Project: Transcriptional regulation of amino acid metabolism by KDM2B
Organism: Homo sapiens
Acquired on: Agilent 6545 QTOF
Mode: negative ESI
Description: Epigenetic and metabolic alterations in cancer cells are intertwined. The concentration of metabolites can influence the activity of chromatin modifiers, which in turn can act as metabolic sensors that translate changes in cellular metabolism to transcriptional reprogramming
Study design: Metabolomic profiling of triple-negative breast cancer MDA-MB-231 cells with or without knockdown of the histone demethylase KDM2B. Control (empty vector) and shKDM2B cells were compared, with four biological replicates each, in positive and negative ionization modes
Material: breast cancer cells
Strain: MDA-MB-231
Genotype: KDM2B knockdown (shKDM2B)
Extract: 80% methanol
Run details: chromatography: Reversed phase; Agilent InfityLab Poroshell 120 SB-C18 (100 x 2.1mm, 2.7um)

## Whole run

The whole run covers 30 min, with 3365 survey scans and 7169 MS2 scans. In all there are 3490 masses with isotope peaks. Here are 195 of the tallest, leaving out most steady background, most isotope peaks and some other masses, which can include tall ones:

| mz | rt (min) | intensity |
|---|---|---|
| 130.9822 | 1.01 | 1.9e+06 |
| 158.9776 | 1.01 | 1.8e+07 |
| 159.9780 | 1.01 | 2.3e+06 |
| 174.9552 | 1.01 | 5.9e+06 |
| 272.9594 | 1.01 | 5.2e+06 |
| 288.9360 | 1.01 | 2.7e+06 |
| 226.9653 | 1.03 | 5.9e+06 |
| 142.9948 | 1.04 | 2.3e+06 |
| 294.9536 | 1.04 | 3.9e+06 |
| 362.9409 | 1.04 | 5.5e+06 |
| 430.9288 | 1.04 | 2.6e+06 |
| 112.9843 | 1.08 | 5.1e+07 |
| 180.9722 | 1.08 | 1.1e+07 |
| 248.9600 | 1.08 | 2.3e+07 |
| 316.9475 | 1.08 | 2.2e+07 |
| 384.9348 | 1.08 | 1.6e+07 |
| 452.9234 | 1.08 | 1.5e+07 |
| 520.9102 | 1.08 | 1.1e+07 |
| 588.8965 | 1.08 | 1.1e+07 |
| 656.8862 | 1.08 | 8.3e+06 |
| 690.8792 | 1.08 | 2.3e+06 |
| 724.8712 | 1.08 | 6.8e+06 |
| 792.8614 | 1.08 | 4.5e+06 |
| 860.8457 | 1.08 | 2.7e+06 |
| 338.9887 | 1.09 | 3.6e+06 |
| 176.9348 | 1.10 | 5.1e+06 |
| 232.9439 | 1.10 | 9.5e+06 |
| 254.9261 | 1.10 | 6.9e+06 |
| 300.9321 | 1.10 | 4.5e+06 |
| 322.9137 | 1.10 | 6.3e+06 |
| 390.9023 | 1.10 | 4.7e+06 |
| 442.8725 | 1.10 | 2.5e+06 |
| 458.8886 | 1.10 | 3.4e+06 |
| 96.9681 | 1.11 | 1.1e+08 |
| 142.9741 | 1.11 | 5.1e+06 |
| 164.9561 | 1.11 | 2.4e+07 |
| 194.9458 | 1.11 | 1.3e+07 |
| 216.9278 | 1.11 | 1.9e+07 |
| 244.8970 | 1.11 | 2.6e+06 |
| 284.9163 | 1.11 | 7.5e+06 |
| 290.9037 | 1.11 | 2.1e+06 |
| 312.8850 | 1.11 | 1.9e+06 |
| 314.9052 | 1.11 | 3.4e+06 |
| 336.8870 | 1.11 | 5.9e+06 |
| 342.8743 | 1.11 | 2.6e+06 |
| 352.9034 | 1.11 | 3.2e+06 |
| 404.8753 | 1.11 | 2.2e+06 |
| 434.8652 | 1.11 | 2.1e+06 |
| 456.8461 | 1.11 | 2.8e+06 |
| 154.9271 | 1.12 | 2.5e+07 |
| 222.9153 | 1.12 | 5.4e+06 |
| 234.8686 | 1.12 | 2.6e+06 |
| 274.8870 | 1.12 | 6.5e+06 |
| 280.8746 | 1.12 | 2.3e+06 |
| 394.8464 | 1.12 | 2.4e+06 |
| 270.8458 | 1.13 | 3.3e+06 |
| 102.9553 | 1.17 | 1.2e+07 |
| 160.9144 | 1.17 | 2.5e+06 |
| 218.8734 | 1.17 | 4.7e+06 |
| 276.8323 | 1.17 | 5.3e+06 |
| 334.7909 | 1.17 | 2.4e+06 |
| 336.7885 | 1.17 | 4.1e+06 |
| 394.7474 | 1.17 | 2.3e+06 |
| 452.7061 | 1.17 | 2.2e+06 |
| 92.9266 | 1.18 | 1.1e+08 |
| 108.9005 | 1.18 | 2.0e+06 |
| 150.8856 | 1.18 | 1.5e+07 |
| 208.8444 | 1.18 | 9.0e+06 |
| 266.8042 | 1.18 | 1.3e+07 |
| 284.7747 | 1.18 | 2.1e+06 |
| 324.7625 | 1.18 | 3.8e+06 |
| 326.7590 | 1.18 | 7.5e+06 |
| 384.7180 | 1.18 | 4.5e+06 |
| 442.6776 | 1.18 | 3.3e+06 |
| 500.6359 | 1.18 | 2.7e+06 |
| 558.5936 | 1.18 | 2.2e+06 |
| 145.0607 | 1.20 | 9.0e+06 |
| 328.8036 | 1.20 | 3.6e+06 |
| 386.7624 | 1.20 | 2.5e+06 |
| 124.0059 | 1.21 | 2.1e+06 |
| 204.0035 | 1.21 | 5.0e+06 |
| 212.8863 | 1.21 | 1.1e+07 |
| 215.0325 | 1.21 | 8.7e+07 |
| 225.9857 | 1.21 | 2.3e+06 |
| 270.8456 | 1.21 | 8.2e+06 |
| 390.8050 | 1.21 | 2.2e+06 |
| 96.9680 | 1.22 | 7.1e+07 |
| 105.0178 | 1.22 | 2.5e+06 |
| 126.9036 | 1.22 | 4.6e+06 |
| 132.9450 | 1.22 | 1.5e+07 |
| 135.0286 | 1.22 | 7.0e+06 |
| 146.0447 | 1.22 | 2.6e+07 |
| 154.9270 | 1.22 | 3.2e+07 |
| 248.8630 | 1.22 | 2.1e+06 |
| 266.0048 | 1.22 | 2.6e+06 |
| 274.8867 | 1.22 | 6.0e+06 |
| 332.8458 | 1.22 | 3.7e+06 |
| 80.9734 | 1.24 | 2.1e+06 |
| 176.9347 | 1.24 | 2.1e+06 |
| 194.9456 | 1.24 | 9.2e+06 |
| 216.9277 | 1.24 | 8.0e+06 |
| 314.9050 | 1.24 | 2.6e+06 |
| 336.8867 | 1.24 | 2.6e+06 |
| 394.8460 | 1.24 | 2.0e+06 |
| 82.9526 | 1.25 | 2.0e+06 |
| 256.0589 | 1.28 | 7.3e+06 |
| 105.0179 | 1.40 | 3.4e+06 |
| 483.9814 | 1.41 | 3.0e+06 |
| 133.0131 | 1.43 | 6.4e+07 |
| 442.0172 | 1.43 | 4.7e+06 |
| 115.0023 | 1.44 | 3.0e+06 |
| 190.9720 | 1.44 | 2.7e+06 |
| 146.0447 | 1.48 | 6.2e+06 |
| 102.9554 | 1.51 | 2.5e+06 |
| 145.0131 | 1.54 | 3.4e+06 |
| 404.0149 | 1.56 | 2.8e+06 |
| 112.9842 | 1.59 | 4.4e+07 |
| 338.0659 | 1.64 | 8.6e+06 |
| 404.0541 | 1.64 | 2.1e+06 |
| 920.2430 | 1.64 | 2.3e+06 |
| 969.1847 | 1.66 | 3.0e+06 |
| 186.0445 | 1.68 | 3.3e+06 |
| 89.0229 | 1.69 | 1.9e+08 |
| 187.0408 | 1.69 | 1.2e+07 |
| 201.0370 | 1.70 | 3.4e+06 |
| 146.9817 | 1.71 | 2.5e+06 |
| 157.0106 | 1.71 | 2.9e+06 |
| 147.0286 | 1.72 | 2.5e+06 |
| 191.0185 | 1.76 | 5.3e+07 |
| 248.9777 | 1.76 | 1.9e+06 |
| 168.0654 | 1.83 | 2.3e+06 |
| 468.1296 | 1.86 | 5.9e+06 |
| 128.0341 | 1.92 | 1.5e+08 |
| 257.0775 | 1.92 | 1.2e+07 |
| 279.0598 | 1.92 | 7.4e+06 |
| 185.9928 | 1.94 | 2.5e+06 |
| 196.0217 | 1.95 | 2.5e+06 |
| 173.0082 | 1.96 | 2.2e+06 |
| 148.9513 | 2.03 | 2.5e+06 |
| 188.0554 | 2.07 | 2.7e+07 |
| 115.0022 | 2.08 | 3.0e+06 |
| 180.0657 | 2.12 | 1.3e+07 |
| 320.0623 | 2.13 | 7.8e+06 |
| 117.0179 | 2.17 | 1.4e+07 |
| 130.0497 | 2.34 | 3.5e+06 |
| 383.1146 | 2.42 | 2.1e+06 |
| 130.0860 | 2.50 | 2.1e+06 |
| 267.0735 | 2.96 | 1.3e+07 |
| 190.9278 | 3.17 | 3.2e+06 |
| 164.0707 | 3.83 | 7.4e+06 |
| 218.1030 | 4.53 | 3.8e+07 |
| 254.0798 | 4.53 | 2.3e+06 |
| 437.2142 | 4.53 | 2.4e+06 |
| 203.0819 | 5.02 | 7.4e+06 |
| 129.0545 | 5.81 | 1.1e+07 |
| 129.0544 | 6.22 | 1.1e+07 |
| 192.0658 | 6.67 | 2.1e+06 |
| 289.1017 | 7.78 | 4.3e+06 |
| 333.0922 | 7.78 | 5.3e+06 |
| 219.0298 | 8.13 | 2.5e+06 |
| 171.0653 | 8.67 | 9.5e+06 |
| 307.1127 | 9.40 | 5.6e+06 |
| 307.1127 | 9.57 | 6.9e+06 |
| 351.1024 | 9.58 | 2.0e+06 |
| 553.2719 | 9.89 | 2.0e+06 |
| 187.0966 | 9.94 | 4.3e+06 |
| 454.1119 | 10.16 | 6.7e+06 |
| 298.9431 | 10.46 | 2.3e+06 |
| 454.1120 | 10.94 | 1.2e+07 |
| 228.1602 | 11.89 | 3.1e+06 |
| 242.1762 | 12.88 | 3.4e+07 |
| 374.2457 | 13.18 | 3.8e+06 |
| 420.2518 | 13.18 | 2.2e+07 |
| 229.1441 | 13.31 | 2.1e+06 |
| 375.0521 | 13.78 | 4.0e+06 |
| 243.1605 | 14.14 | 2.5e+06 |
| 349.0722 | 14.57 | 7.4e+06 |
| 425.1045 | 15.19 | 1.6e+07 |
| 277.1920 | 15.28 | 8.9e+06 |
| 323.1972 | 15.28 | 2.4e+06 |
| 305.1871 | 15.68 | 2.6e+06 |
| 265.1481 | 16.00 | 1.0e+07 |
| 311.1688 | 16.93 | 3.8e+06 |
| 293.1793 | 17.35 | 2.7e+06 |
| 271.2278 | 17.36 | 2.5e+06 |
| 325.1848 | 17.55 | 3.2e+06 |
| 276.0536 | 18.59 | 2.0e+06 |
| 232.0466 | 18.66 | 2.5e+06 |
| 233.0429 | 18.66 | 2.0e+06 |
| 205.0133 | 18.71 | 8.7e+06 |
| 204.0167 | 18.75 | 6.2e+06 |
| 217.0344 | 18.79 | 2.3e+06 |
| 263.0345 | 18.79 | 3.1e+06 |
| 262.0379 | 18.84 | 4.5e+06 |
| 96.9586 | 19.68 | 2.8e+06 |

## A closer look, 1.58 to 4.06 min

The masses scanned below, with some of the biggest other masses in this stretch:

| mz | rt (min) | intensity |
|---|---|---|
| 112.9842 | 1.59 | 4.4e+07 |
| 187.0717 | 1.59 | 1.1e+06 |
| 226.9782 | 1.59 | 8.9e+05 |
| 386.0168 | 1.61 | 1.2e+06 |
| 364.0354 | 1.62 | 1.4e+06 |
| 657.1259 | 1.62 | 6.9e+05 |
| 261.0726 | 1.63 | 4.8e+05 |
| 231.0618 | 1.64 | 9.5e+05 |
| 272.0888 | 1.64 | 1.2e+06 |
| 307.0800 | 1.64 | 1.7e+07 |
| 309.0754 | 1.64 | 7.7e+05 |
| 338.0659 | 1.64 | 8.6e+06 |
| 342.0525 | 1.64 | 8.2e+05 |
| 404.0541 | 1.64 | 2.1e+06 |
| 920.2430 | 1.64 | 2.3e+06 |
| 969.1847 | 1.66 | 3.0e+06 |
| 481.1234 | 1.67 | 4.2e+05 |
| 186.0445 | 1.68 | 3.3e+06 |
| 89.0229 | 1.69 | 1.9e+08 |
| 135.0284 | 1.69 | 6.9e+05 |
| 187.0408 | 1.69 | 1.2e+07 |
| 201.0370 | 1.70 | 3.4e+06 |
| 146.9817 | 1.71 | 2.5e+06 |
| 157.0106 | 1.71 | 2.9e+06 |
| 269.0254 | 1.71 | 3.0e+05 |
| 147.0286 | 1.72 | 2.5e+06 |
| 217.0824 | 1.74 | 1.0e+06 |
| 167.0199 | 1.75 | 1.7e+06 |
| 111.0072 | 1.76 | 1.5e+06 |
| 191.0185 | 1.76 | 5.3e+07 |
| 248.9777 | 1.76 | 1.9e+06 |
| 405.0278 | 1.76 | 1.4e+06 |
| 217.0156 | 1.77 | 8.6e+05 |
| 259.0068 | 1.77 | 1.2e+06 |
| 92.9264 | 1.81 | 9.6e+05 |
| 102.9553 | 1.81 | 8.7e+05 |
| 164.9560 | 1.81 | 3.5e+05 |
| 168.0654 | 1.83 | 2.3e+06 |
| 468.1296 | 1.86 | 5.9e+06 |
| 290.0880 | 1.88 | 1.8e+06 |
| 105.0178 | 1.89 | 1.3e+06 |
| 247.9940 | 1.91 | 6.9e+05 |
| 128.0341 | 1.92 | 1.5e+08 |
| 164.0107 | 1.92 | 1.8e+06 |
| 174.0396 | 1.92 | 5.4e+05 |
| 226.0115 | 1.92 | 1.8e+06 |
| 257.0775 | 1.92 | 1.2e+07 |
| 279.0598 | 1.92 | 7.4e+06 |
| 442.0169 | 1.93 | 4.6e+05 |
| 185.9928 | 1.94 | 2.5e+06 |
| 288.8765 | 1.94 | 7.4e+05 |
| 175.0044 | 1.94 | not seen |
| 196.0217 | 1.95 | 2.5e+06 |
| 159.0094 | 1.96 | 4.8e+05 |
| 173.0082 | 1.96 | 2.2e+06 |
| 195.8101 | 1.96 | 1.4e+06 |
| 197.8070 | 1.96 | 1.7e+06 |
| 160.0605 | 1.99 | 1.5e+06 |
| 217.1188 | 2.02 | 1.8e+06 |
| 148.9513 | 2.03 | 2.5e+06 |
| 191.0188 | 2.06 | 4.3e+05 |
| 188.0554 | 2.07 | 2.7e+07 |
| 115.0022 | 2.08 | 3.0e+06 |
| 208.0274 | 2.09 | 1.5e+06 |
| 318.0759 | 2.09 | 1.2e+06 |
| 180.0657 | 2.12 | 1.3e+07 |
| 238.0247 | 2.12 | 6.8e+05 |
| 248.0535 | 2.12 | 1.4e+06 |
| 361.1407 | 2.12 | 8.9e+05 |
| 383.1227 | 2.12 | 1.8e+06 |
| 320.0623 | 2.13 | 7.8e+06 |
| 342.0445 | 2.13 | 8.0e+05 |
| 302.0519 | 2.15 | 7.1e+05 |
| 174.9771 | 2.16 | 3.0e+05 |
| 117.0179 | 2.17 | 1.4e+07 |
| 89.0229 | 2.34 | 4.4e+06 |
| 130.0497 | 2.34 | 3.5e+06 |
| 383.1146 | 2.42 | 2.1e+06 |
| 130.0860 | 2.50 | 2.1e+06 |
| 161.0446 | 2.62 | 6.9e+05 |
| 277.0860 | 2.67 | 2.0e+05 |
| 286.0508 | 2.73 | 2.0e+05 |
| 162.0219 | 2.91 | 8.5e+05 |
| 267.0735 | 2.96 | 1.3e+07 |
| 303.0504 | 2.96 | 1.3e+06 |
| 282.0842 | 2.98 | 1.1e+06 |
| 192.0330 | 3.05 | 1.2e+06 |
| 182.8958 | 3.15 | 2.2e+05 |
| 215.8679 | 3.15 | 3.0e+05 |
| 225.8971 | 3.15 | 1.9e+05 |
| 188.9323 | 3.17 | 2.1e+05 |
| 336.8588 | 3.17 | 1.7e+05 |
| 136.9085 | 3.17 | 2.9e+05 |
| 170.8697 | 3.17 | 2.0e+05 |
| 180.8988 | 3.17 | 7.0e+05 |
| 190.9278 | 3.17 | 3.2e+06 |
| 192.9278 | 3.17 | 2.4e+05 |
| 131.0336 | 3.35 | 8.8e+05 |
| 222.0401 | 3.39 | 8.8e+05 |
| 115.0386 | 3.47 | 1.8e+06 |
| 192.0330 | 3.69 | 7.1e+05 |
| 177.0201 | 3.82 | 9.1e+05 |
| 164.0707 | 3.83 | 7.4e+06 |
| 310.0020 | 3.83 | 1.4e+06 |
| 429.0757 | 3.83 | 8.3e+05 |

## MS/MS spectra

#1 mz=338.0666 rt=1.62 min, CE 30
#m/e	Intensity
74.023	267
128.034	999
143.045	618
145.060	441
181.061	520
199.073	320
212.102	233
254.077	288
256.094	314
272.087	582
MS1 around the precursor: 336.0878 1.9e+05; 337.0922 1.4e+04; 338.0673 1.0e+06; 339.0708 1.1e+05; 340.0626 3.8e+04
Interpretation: Likely NC(CCC(=O)NC(CS(=O)O)C(=O)NCC(=O)O)C(=O)O or a close isomer (C10H17N3O8S, [M-H]-). (p = 0.70). Class: Carboxylic acids and derivatives.
Annotated peaks: m/z 74.023 C2H4NO2-; m/z 128.034 C5H6NO3-; m/z 143.045 C5H7N2O3- loss of C5H9NO5S; m/z 145.060 C5H9N2O3- loss of C5H7NO5S; m/z 212.102 C9H14N3O3- loss of CH2O5S; m/z 254.077 C10H12N3O5-; m/z 272.087 C10H14N3O6- loss of H2O2S

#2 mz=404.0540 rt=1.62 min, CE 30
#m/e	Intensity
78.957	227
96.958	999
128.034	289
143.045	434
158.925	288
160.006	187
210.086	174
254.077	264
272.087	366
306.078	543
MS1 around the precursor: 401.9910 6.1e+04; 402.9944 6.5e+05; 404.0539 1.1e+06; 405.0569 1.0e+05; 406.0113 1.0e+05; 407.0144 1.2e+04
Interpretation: Formula candidates: C15H13F3N3O5S- 0.09. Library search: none.

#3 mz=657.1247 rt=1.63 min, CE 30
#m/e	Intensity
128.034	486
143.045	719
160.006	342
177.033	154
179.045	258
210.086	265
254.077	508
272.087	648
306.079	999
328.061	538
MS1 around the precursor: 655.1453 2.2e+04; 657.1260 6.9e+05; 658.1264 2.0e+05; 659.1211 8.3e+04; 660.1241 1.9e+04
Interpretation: The ion at 328.061 would be the monomer if this is a proton-bound dimer. Formula: undetermined. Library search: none.

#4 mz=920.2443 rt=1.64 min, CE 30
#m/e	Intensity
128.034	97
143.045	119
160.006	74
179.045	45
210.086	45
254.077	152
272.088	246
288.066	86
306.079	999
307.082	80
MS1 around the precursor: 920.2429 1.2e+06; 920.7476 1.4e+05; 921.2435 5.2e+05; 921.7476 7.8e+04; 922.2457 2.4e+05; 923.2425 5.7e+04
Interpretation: Formula: undetermined. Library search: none.

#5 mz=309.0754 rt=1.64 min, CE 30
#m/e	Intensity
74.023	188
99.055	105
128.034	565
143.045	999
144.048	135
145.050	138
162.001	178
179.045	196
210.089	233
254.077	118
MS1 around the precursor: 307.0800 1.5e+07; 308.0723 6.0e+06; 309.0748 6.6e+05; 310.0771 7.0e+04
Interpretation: Formula: undetermined. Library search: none.

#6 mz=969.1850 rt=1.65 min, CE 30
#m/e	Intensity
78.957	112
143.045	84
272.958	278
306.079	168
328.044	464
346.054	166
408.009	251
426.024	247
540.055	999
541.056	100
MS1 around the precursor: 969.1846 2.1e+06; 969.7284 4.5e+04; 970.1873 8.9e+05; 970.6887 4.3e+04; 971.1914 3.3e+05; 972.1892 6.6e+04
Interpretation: Formula: undetermined. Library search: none.

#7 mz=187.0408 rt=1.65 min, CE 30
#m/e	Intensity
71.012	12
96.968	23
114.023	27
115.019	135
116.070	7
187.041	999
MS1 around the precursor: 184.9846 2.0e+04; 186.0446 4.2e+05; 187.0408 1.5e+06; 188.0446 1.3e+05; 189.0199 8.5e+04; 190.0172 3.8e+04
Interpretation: Formula: undetermined. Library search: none.

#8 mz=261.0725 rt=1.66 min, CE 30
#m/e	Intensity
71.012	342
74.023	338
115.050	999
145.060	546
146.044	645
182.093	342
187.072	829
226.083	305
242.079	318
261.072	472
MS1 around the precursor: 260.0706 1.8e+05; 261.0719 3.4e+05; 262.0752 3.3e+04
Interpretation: Likely formula C9H14N2O7 ([M-H]-, ion C9H13N2O7-). (p = 0.89). Class: Carboxylic acids and derivatives.
Annotated peaks: m/z 71.012 C3H3O2- loss of C6H10N2O5; m/z 74.023 C2H4NO2- loss of C7H9NO5; m/z 115.050 C4H7N2O2- loss of C5H6O5; m/z 145.060 C5H9N2O3- loss of C4H4O4; m/z 146.044 C5H8NO4- loss of C4H5NO3; m/z 261.072 precursor

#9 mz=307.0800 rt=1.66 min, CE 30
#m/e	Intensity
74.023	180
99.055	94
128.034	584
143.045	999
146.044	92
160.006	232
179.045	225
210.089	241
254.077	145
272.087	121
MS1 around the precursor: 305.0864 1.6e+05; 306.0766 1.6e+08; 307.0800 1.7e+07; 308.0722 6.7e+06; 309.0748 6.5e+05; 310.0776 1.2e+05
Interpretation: Likely formula C9H14N2O7 ([M+HCOO]-, ion C10H15N2O9-). This ion alone may not settle the call. (p = 0.75).
Annotated peaks: m/z 74.023 C2H4NO2-; m/z 99.055 C4H7N2O-; m/z 128.034 C5H6NO3- loss of C5H9NO6; m/z 143.045 C5H7N2O3- loss of C5H8O6; m/z 146.044 C5H8NO4- loss of C5H7NO5; m/z 179.045 C8H7N2O3-

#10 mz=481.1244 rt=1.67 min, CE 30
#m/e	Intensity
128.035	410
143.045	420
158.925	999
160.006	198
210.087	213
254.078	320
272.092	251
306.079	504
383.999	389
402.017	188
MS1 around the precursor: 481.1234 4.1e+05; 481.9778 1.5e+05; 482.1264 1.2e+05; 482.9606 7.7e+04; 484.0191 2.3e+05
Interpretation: Formula: undetermined. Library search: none.

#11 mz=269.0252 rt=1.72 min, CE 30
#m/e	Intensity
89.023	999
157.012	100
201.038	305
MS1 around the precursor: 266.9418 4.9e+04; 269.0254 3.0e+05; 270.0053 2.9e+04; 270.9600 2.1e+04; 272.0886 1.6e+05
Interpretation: Formula candidates: C8H14O6PS- 0.34. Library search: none.

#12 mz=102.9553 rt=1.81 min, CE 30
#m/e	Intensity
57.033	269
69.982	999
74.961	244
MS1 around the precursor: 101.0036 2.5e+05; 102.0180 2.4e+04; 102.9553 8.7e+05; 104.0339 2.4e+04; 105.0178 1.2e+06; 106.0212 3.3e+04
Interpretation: Likely inorganic or metal-containing ion. (p = 0.80)

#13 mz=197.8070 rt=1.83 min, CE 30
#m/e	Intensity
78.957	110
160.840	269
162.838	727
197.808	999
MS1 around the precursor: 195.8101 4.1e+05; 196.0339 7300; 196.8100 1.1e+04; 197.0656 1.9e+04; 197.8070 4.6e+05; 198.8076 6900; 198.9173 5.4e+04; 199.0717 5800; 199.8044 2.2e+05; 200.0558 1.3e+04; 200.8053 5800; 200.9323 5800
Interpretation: Likely inorganic or metal-containing ion. (p = 0.80)

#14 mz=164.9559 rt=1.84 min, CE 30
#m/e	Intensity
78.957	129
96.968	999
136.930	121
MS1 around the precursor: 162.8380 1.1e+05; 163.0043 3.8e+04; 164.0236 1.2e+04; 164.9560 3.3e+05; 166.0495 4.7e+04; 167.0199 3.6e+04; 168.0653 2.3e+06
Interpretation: Likely inorganic or metal-containing ion. A better scan would help confirm this. (p = 0.78)

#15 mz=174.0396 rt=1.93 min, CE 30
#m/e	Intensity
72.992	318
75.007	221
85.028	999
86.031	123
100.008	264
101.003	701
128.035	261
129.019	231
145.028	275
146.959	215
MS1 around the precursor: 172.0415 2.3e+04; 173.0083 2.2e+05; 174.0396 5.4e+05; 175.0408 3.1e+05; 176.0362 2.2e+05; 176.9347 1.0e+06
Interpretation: Formula: undetermined. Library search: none.

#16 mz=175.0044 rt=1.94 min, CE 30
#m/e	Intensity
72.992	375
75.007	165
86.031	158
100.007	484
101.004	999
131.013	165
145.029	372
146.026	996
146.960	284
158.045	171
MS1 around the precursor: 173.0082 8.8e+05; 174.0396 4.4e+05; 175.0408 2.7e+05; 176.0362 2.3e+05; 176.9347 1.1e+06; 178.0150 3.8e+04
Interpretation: Mass differences fit CO2 to 131.013, C2H2O3 to 101.004. Formula: undetermined. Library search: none.

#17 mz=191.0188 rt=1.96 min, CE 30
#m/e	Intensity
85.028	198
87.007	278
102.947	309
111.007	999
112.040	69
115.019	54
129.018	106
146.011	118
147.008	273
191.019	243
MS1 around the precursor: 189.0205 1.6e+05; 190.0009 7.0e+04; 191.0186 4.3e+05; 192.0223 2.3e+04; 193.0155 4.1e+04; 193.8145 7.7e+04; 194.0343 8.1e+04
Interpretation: [M-H]- of C6H8O7, probably Citric acid, O=C(O)CC(O)(CC(=O)O)C(=O)O. (p = 0.86). Class: Carboxylic acids and derivatives.
Structure candidates for C6H8O7 [M-H]-, most likely first: Citric acid, O=C(O)CC(O)(CC(=O)O)C(=O)O 0.86; something else 0.14
Annotated peaks: m/z 85.028 C4H5O2- loss of C2H2O5; m/z 87.007 C3H3O3- loss of C3H4O4; m/z 111.007 C5H3O3- loss of CH4O4; m/z 129.018 C5H5O4- loss of CH2O3; m/z 191.019 precursor

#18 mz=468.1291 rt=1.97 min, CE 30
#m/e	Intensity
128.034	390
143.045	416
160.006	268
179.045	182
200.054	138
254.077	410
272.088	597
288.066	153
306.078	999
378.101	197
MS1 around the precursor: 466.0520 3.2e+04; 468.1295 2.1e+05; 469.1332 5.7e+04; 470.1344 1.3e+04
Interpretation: Likely formula C16H27N3O11S ([M-H]-, ion C16H26N3O11S-). (p = 0.86). Class: Carboxylic acids and derivatives.
Annotated peaks: m/z 128.034 C5H6NO3-; m/z 143.045 C5H7N2O3-; m/z 160.006 C5H6NO3S-; m/z 179.045 C8H7N2O3-; m/z 200.054 C8H10NO5-; m/z 254.077 C10H12N3O5-; m/z 306.078 C15H16NO4S-; m/z 378.101 C14H20NO11- loss of C2H6N2S

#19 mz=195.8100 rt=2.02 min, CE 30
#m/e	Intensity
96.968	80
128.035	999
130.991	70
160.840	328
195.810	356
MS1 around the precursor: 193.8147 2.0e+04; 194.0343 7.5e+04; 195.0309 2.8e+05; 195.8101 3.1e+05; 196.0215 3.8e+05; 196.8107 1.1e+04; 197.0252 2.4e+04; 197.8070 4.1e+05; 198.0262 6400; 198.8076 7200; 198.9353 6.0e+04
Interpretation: Likely inorganic or metal-containing ion. (p = 0.80) The spectrum may be mixed.

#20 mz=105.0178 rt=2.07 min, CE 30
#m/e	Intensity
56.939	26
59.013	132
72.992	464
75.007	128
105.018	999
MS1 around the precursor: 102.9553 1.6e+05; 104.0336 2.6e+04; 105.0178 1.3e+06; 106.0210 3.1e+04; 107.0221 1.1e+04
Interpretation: Ion formula probably C3H5O4-. (p = 0.85).
Annotated peaks: m/z 59.013 C2H3O2- loss of CH2O2; m/z 72.992 C2HO3- loss of CH4O; m/z 75.007 C2H3O3- loss of CH2O; m/z 105.018 precursor

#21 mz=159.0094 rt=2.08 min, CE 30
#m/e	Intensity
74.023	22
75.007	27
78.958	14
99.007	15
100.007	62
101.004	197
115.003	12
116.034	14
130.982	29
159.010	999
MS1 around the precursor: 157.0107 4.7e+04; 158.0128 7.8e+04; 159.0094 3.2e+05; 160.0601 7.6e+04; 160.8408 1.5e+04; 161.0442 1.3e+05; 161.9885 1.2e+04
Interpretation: Formula: undetermined. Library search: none.

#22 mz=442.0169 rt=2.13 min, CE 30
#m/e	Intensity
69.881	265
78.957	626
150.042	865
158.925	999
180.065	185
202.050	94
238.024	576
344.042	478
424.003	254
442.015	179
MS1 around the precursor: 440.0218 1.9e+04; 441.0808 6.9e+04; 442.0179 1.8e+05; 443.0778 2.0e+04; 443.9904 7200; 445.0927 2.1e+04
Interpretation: [M-H]- of C10H15N5O11P2, probably Guanosine diphosphate, Nc1nc(=O)c2ncn(C3OC(COP(=O)(O)OP(=O)(O)O)C(O)C3O)c2[nH]1. (p = 0.79). Class: Purine nucleotides.
Structure candidates for C10H15N5O11P2 [M-H]-, most likely first: Guanosine diphosphate, Nc1nc(=O)c2ncn(C3OC(COP(=O)(O)OP(=O)(O)O)C(O)C3O)c2[nH]1 0.79; something else 0.21
Annotated peaks: m/z 78.957 O3P- metaphosphate; m/z 424.003 C10H12N5O10P2- loss of H2O; m/z 442.015 precursor

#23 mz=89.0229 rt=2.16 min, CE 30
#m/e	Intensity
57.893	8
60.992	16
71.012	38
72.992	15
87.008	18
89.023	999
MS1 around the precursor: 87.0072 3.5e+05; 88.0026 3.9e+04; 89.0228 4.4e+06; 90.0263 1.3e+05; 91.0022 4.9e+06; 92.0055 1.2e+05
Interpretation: Mass differences fit H2O to 71.012, C2H4 to 60.992. Formula: undetermined. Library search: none.

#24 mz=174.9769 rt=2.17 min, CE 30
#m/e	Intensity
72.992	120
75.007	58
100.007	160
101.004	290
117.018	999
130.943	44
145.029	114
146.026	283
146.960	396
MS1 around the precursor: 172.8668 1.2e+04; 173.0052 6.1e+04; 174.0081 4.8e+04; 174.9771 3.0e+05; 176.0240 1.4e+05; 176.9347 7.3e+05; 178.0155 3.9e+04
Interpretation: Formula: undetermined. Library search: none.

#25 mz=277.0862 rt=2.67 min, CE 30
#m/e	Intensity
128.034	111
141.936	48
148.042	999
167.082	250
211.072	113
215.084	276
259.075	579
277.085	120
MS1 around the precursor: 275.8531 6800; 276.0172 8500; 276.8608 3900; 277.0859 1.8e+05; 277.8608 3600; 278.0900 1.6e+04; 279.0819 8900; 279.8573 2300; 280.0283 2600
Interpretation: Tentative: gamma-Glutamylmethionine (C10H18N2O5S, [M-H]-), CSCCC(NC(=O)CCC(N)C(=O)O)C(=O)O, or a close isomer. Class: Organic acids and derivatives > Carboxylic acids and derivatives.
Annotated peaks: m/z 128.034 C5H6NO3- loss of C5H11NO2S; m/z 148.042 C5H10NO2S- loss of C5H7NO3; m/z 167.082 C8H11N2O2- loss of C2H6O3S; m/z 215.084 C9H15N2O2S- loss of CH2O3; m/z 259.075 C10H15N2O4S- loss of H2O; m/z 277.085 precursor

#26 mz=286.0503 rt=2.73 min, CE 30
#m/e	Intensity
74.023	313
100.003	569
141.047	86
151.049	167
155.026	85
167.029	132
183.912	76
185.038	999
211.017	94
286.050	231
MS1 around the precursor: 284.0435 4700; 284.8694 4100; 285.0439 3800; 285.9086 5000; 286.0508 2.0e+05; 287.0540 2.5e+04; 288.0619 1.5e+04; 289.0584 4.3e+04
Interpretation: Composition C10H12N3O5S-; not identified further. (p = 1.00). Class: Carboxylic acids and derivatives.
Annotated peaks: m/z 74.023 C2H4NO2-; m/z 100.003 C3H2NO3- loss of C7H10N2O2S; m/z 141.047 C6H9N2S- loss of C4H3NO5; m/z 151.049 C7H7N2O2- loss of C3H5NO3S; m/z 155.026 C6H7N2OS- loss of C4H5NO4; m/z 185.038 C7H9N2O2S- loss of C3H3NO3; m/z 211.017 C8H7N2O3S- loss of C2H5NO2; m/z 286.050 precursor

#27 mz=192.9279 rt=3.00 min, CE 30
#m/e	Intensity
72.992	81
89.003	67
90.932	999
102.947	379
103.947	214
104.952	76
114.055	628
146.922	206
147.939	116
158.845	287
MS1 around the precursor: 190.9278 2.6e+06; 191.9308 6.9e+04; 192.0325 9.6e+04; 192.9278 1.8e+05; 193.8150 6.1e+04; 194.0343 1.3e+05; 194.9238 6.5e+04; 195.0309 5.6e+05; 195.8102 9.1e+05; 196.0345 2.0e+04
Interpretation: Likely inorganic or metal-containing ion. (p = 0.80)

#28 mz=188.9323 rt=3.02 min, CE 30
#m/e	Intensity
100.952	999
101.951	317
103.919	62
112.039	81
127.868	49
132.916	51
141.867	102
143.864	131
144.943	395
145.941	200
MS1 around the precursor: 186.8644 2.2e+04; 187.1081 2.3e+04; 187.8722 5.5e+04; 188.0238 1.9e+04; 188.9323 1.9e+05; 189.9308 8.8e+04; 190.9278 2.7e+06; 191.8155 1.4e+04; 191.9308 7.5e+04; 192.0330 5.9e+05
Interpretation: Likely inorganic or metal-containing ion. (p = 0.80)

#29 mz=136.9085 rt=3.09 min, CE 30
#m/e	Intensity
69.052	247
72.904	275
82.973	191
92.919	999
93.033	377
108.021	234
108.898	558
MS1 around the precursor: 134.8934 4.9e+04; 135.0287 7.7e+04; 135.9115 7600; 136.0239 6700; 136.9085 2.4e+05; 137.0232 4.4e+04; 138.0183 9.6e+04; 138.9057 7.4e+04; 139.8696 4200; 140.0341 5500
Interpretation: Likely inorganic or metal-containing ion. (p = 0.80)

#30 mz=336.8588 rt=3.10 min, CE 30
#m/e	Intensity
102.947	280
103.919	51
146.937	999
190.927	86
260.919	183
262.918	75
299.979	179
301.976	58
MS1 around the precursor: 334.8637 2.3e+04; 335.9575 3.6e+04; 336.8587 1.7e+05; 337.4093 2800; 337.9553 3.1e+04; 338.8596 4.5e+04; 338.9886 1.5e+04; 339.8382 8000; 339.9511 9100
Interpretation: Likely inorganic or metal-containing ion. (p = 0.80)

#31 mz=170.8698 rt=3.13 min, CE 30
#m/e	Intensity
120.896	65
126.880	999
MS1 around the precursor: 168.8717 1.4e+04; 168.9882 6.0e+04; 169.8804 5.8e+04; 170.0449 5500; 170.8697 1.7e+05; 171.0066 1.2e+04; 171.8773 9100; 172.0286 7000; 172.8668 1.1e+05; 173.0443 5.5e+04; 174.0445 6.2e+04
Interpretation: Likely inorganic or metal-containing ion. (p = 0.80)

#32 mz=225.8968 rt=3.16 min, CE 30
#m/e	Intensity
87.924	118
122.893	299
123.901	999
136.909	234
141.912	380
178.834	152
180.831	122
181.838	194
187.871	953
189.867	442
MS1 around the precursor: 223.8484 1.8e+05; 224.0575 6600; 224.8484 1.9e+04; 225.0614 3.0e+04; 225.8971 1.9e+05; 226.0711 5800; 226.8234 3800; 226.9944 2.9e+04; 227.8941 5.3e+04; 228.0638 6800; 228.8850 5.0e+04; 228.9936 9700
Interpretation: Likely inorganic or metal-containing ion. (p = 0.80)

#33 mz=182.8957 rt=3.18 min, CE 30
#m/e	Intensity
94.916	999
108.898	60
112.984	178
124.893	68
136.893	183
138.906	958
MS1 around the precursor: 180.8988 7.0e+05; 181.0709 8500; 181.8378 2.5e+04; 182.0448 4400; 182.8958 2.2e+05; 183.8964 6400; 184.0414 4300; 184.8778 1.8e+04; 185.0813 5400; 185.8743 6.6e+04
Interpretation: Likely inorganic or metal-containing ion. (p = 0.80)

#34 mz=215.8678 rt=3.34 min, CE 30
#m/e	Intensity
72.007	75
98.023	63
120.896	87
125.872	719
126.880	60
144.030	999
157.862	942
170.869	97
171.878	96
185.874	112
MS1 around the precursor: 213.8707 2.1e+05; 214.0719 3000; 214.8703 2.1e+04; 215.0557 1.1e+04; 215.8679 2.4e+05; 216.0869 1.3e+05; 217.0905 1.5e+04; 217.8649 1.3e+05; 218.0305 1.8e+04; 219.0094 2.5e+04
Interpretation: Likely inorganic or metal-containing ion. (p = 0.65)

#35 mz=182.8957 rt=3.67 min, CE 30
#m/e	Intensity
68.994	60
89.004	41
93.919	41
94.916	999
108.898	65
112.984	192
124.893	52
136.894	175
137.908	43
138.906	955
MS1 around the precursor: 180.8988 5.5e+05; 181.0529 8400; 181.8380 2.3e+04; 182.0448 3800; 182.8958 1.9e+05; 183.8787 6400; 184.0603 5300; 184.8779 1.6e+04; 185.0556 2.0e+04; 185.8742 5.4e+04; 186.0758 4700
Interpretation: Likely inorganic or metal-containing ion. (p = 0.80)

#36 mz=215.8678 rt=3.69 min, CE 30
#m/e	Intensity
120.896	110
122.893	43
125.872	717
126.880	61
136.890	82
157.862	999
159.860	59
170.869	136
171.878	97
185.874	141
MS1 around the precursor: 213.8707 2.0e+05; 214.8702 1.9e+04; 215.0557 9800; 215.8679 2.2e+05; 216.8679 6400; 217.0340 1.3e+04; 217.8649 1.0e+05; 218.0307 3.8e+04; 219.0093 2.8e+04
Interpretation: Likely inorganic or metal-containing ion. (p = 0.80)

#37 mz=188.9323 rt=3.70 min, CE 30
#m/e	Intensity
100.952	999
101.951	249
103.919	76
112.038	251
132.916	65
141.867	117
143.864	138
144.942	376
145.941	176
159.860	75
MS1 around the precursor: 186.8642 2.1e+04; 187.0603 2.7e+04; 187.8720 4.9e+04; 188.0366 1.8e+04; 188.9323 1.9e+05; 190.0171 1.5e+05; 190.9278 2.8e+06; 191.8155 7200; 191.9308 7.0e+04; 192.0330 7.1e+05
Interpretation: Likely inorganic or metal-containing ion. (p = 0.80)

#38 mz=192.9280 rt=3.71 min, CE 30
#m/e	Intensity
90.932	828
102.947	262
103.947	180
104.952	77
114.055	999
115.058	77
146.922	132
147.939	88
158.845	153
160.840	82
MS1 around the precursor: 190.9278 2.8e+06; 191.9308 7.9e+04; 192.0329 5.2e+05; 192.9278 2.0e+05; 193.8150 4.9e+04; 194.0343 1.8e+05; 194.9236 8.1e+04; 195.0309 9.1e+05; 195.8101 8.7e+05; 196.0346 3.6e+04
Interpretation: Likely inorganic or metal-containing ion. (p = 0.80)

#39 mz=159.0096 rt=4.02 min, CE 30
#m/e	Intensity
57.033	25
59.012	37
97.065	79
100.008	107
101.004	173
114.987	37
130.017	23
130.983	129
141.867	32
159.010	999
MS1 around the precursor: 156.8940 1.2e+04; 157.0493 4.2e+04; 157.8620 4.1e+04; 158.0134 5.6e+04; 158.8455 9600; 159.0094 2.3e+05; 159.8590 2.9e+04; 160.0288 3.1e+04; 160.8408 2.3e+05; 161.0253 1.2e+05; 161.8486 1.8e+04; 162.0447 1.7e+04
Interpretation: Formula: undetermined. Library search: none.

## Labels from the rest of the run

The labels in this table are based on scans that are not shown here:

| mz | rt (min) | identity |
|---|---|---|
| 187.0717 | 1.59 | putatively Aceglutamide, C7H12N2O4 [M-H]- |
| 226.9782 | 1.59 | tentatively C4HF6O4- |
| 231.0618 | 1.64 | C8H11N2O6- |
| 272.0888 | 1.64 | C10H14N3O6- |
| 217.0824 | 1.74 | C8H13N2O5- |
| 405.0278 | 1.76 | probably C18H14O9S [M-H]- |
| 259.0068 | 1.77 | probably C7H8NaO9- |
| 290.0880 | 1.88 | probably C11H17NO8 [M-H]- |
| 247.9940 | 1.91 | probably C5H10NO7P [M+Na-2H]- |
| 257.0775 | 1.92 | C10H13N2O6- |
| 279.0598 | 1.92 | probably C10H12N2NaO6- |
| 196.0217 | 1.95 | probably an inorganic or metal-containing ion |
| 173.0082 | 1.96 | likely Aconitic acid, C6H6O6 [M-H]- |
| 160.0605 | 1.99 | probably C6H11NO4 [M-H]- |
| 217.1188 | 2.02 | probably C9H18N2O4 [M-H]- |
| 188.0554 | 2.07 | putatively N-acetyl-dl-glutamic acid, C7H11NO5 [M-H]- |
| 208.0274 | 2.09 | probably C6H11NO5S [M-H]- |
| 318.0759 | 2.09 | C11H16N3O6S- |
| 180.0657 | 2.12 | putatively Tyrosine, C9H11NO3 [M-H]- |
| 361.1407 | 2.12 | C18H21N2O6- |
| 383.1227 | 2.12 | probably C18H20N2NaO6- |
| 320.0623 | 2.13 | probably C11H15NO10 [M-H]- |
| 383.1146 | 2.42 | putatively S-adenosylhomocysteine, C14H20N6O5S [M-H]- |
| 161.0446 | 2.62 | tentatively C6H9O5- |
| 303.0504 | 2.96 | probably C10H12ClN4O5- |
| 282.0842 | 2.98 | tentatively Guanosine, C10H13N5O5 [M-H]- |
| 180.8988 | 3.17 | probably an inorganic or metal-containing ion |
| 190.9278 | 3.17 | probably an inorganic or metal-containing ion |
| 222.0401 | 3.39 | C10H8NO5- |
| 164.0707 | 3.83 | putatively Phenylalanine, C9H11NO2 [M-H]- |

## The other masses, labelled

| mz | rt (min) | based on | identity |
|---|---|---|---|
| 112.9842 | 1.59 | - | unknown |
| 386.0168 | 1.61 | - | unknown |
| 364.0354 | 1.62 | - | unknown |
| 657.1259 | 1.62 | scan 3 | unknown |
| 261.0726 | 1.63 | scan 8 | probably C9H14N2O7 [M-H]- |
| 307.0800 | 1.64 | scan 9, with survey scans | probably an isotope peak of 306.0766, and not the ion that its scan alone suggests |
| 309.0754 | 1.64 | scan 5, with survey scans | probably an isotope peak of 306.0766 |
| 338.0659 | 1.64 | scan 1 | likely NC(CCC(=O)NC(CS(=O)O)C(=O)NCC(=O)O)C(=O)O or an isomer, C10H17N3O8S [M-H]- |
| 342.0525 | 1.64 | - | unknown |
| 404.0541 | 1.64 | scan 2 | unknown |
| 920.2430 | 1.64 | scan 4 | unknown |
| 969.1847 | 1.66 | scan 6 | unknown |
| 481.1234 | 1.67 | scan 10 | unknown |
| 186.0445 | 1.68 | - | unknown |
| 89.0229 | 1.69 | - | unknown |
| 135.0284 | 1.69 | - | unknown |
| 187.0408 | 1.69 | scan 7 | unknown |
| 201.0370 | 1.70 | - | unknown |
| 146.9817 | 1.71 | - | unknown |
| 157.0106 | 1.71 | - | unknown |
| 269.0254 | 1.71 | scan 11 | unknown |
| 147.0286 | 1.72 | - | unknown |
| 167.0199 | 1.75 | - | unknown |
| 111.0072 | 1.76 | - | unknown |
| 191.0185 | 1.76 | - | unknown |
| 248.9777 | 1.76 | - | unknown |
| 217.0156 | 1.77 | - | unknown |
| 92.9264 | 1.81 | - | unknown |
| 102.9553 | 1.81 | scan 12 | probably an inorganic or metal-containing ion |
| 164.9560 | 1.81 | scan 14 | probably an inorganic or metal-containing ion |
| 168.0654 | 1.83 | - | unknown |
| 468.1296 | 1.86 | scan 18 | probably C16H27N3O11S [M-H]- |
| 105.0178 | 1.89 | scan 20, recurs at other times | tentatively C3H5O4- (perhaps background, or a peak's tail) |
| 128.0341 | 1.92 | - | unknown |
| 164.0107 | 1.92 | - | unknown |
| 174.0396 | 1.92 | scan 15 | unknown |
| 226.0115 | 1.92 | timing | probably [M-H]- of the molecule that gives 247.9940 (C5H10NO7P) |
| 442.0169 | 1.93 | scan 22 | likely Guanosine diphosphate, C10H15N5O11P2 [M-H]- |
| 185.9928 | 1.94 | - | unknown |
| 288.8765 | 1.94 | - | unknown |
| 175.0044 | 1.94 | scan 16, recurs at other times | unknown (perhaps background, or a peak's tail) |
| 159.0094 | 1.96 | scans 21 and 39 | unknown |
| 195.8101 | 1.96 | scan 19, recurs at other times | probably an inorganic or metal-containing ion (perhaps background, or a peak's tail) |
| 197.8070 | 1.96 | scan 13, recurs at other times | probably an inorganic or metal-containing ion (perhaps background, or a peak's tail) |
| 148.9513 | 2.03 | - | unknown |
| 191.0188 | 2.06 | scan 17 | likely Citric acid, C6H8O7 [M-H]- |
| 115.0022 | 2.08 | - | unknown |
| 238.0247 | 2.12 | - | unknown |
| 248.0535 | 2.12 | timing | probably [M-H+HCOONa]- of the molecule that gives 180.0657 (putatively Tyrosine) |
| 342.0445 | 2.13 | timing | probably [M+Na-2H]- of the molecule that gives 320.0623 (C11H15NO10) |
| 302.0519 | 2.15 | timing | probably [M-H-H2O]- of the molecule that gives 320.0623 (C11H15NO10) |
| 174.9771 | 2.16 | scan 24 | unknown |
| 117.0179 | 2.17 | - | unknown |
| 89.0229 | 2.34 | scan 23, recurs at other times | unknown (perhaps background, or a peak's tail) |
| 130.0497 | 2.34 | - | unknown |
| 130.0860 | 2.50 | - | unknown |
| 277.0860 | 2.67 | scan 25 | tentatively gamma-Glutamylmethionine or an isomer, C10H18N2O5S [M-H]- |
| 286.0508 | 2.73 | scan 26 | C10H12N3O5S- |
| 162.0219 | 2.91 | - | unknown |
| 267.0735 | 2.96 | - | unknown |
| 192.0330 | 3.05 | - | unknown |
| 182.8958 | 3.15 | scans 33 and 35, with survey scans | probably an isotope peak of 180.8988 |
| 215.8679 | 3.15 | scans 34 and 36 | probably an inorganic or metal-containing ion |
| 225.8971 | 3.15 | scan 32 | probably an inorganic or metal-containing ion |
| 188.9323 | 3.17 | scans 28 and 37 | probably an inorganic or metal-containing ion |
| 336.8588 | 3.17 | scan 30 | probably an inorganic or metal-containing ion |
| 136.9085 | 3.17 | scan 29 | probably an inorganic or metal-containing ion |
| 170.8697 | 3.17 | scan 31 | probably an inorganic or metal-containing ion |
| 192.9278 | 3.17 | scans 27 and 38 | probably an inorganic or metal-containing ion |
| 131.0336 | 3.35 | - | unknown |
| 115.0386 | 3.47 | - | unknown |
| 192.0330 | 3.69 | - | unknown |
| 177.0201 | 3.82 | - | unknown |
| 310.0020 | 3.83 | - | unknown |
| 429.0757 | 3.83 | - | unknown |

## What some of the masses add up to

- At 1.91 min, 2 masses probably come from one molecule, C5H10NO7P: 247.9940 [M+Na-2H]- and 226.0115 [M-H]-.
- At 2.12 min, 2 masses probably come from one molecule, putatively Tyrosine (C9H11NO3): 180.0657 [M-H]- and 248.0535 [M-H+HCOONa]-.
- At 2.13 min, 3 masses probably come from one molecule, C11H15NO10: 320.0623 [M-H]-, 342.0445 [M+Na-2H]- and 302.0519 [M-H-H2O]-.